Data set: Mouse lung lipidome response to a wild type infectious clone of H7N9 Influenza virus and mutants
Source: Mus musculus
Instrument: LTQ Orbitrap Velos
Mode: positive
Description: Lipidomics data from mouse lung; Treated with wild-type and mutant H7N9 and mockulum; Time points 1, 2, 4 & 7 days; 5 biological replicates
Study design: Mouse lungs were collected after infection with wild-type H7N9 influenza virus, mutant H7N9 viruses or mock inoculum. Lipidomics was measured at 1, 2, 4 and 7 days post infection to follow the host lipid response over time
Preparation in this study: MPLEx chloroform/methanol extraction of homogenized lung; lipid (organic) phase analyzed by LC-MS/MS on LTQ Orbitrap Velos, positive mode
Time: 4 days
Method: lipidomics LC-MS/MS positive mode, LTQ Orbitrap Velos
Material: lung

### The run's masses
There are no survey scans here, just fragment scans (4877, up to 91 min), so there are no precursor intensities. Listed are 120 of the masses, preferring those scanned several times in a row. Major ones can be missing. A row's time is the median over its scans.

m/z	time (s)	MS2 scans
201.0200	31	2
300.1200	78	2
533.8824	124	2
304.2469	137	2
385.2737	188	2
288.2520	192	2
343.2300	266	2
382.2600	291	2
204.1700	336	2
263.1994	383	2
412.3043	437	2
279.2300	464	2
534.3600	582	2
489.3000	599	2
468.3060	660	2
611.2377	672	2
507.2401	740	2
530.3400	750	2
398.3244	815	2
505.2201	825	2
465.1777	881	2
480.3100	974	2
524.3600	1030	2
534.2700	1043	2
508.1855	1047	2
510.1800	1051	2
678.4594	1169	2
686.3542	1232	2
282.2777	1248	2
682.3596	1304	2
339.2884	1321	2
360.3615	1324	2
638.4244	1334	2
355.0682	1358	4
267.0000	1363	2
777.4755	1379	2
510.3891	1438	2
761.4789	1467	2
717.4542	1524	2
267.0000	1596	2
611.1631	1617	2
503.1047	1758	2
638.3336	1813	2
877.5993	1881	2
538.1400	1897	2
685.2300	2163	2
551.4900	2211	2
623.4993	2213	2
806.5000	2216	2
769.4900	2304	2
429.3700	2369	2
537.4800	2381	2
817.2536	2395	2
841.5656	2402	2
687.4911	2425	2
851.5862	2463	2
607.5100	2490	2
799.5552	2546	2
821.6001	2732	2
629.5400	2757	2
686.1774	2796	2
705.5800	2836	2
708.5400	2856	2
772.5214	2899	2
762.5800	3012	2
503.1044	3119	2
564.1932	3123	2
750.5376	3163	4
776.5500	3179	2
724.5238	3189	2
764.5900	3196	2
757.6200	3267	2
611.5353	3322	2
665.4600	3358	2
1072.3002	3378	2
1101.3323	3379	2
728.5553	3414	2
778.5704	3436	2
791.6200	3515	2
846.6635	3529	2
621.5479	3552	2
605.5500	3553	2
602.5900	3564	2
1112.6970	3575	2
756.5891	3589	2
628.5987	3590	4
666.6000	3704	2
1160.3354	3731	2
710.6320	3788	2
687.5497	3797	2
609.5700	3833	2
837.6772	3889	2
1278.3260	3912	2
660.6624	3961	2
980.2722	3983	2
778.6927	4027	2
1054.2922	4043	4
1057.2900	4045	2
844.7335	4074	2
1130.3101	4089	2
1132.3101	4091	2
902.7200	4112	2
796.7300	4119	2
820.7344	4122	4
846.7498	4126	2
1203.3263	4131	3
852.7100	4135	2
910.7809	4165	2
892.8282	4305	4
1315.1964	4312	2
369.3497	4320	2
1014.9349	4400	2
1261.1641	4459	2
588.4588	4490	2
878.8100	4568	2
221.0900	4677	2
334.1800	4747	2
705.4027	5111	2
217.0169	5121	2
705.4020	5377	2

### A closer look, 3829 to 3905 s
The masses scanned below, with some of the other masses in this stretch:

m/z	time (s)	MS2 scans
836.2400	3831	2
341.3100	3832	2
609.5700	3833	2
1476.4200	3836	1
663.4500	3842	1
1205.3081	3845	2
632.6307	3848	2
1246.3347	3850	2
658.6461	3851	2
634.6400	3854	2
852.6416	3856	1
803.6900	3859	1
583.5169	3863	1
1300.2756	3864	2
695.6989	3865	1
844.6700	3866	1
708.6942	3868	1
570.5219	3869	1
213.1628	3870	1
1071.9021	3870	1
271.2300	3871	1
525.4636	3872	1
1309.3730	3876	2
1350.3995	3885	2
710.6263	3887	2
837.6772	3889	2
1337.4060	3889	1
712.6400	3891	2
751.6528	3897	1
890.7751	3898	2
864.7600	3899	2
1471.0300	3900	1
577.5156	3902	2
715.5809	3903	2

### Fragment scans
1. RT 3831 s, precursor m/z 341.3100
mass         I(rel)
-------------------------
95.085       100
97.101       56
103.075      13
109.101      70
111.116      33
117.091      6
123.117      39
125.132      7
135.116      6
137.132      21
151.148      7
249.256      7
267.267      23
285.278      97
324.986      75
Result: Fragments with one fitting formula: 137.132 C10H17+, 135.116 C10H15+, 125.132 C9H17+, 123.117 C9H15+, 117.091 C6H13O2+, 111.116 C8H15+, 109.101 C8H13+, 103.075 C5H11O2+, 97.101 C7H13+, 95.085 C7H11+.

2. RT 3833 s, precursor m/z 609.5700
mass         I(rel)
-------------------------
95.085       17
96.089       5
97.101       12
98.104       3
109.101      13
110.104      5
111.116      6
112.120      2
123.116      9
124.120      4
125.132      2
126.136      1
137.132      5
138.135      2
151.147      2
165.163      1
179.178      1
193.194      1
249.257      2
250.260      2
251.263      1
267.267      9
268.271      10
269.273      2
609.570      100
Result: Fragments with one fitting formula: 165.163 C12H21+, 151.147 C11H19+, 137.132 C10H17+, 125.132 C9H17+, 123.116 C9H15+, 111.116 C8H15+, 109.101 C8H13+, 97.101 C7H13+, 95.085 C7H11+.

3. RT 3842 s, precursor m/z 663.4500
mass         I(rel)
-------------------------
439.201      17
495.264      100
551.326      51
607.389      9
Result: Tris(2,4-di-tert-butylphenyl)phosphate, C42H63O4P, [M+H]+, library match (level 2). SMILES CC(C)(C)c1ccc(OP(=O)(Oc2ccc(C(C)(C)C)cc2C(C)(C)C)Oc2ccc(C(C)(C)C)cc2C(C)(C)C)c(C(C)(C)C)c1.
Peak assignments:
607.389 C38H56O4P+ (C4H8 lost)
551.326 C34H48O4P+
495.264 C30H40O4P+
439.201 C26H32O4P+

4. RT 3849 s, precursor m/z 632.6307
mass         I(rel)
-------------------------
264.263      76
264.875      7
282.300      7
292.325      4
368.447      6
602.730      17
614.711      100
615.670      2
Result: Ion formula probably C42H82NO2+. Some main peaks are unassigned, so the spectrum may be mixed.

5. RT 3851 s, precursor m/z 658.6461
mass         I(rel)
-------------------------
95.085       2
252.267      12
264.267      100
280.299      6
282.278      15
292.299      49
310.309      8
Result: Fragments are those of a ceramide. Mass fits Cer 44:2;O2, C44H85NO3, as [M+H-H2O]+.
Peak assignments:
310.309 C20H40NO+
292.299 C20H38N+
282.278 C18H36NO+
280.299 C19H38N+
264.267 C18H34N+
252.267 C17H34N+

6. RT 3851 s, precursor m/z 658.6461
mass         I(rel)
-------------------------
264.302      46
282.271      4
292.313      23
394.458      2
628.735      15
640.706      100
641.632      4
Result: Ion formula C44H84NO2+; adduct and structure open. A better scan would help confirm this. Some main peaks are unassigned, so the spectrum may be mixed.

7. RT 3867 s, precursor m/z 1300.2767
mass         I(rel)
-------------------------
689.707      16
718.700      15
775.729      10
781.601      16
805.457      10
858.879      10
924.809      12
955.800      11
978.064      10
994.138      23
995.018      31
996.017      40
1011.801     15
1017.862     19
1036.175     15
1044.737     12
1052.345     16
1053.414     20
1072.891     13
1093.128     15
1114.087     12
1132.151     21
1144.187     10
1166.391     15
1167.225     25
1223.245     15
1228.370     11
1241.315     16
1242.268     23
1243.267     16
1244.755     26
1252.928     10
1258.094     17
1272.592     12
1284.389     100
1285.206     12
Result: Ion formula probably C84H167N2O6+. This ion alone may not settle the call. Some main peaks are unassigned, so the spectrum may be mixed.

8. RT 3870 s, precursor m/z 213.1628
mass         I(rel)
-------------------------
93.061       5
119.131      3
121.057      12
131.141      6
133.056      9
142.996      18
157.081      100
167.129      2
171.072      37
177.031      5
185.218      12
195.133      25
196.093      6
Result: Ion formula probably C16H21+. A better scan would help confirm this. Some main peaks are unassigned, so the spectrum may be mixed.

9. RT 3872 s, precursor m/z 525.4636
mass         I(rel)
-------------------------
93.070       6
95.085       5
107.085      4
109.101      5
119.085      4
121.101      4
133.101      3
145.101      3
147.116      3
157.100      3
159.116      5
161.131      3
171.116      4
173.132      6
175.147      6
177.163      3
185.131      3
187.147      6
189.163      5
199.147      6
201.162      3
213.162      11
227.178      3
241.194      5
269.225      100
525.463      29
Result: Ion formula C36H61O2+; adduct and structure open. Class: Prenol lipids.
Peak assignments:
525.463 precursor
269.225 C20H29+
241.194 C18H25+
213.162 C16H21+
199.147 C15H19+
189.163 C14H21+
187.147 C14H19+
175.147 C13H19+
173.132 C13H17+
159.116 C12H15+
109.101 C8H13+
95.085 C7H11+
93.070 C7H9+

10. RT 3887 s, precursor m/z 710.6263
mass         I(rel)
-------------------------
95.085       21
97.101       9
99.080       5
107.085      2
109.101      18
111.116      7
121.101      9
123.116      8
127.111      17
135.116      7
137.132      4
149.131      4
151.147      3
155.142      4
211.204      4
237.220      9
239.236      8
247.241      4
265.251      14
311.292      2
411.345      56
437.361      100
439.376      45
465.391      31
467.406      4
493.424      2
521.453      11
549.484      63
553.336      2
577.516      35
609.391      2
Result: [M+NH4]+ of TG 40:1, C43H80O6 (rule-based lipid annotation).
Peak assignments:
577.516 C37H69O4+
549.484 C35H65O4+
521.453 C33H61O4+
467.406 C29H55O4+
465.391 C29H53O4+
439.376 C27H51O4+
437.361 C27H49O4+
411.345 C25H47O4+
265.251 C18H33O+
239.236 C16H31O+
237.220 C16H29O+
149.131 C11H17+
137.132 C10H17+
135.116 C10H15+
127.111 C8H15O+
123.116 C9H15+
121.101 C9H13+
111.116 C8H15+
109.101 C8H13+
99.080 C6H11O+
97.101 C7H13+
95.085 C7H11+

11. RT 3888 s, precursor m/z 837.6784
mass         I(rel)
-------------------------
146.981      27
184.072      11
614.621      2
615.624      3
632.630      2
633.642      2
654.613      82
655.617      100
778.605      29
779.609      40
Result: Likely formula C47H95N2O6P ([M+Na]+, ion C47H95N2NaO6P+).
Peak assignments:
778.605 C44H86NNaO6P+ (C3H9N lost)
146.981 C2H5NaO4P+

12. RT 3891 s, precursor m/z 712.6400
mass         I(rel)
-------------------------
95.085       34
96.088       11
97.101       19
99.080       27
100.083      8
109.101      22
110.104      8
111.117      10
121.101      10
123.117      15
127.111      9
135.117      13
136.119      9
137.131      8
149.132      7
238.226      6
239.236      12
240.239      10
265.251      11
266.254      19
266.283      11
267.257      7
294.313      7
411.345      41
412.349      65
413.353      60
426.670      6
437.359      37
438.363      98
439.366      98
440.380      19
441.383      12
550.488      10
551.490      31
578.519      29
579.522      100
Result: Ion formula probably C43H86NO6+.

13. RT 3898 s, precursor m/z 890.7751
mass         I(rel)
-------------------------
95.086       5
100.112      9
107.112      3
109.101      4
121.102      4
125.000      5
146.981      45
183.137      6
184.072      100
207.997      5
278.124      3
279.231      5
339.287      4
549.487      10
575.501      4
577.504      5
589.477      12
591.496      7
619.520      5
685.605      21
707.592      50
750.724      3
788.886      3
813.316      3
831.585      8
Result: Fragments with one fitting formula: 100.112 C6H14N+, 95.086 C7H11+.

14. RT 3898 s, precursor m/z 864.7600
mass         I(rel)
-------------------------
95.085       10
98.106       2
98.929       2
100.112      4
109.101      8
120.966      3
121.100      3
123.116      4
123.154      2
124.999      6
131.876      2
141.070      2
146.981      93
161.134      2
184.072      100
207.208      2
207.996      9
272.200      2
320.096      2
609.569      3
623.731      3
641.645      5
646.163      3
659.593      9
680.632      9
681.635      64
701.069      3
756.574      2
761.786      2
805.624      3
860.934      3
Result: Fragments with one fitting formula: 109.101 C8H13+, 95.085 C7H11+.

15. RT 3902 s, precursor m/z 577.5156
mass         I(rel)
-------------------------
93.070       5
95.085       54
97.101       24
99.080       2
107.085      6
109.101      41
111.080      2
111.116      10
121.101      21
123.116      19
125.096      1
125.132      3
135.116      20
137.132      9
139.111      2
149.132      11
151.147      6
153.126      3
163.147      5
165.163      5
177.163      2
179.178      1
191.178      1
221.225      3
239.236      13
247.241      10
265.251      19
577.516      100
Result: Ion formula C37H69O4+; adduct and structure open.
Peak assignments:
577.516 precursor
265.251 C18H33O+
247.241 C18H31+
239.236 C16H31O+
221.225 C16H29+
165.163 C12H21+
163.147 C12H19+
153.126 C10H17O+
151.147 C11H19+
149.132 C11H17+
139.111 C9H15O+
137.132 C10H17+
135.116 C10H15+
125.132 C9H17+
123.116 C9H15+
121.101 C9H13+
111.116 C8H15+
109.101 C8H13+
107.085 C8H11+
97.101 C7H13+
95.085 C7H11+
93.070 C7H9+

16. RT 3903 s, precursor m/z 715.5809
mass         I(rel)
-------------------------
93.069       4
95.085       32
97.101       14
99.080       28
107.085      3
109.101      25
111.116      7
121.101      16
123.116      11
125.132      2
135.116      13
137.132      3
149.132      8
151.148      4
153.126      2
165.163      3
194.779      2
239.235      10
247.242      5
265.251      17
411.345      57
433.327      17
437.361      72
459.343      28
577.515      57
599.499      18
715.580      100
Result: Likely formula C43H80O6 ([M+Na]+, ion C43H80NaO6+). Class: Glycerolipids.
Peak assignments:
715.580 precursor
599.499 C37H68NaO4+
459.343 C27H48NaO4+
437.361 C27H49O4+
433.327 C25H46NaO4+
411.345 C25H47O4+
265.251 C18H33O+
247.242 C18H31+
239.235 C16H31O+
151.148 C11H19+
149.132 C11H17+
135.116 C10H15+
123.116 C9H15+
121.101 C9H13+
111.116 C8H15+
109.101 C8H13+
99.080 C6H11O+
97.101 C7H13+
95.085 C7H11+
93.069 C7H9+

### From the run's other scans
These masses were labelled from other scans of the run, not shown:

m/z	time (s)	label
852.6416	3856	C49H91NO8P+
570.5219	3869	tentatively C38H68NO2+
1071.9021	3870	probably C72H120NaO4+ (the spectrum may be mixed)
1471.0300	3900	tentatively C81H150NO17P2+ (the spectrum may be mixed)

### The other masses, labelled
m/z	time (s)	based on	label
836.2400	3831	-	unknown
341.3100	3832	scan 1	unknown
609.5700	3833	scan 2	unknown
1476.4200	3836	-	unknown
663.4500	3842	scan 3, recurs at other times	putatively Tris(2,4-di-tert-butylphenyl)phosphate, C42H63O4P [M+H]+, usually a lab contaminant (perhaps background, or a peak's tail)
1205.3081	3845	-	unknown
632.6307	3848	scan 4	tentatively C42H82NO2+ (the spectrum may be mixed)
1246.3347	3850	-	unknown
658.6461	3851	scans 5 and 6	Cer 44:2;O2, C44H85NO3 [M+H-H2O]+
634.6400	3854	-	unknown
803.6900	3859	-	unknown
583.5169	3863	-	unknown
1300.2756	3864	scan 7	tentatively C84H167N2O6+ (the spectrum may be mixed)
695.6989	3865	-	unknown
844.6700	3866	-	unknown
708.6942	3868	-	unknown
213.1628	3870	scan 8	tentatively C16H21+ (the spectrum may be mixed)
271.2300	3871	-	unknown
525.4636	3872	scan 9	C36H61O2+
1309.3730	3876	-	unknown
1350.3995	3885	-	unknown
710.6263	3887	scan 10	TG 40:1, C43H80O6 [M+NH4]+
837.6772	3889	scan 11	probably C47H95N2O6P [M+Na]+
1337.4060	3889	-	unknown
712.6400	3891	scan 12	tentatively C43H86NO6+
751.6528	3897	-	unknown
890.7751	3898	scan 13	unknown
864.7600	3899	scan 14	unknown
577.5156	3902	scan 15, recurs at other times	C37H69O4+ (perhaps background, or a peak's tail)
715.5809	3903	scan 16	probably C43H80O6 [M+Na]+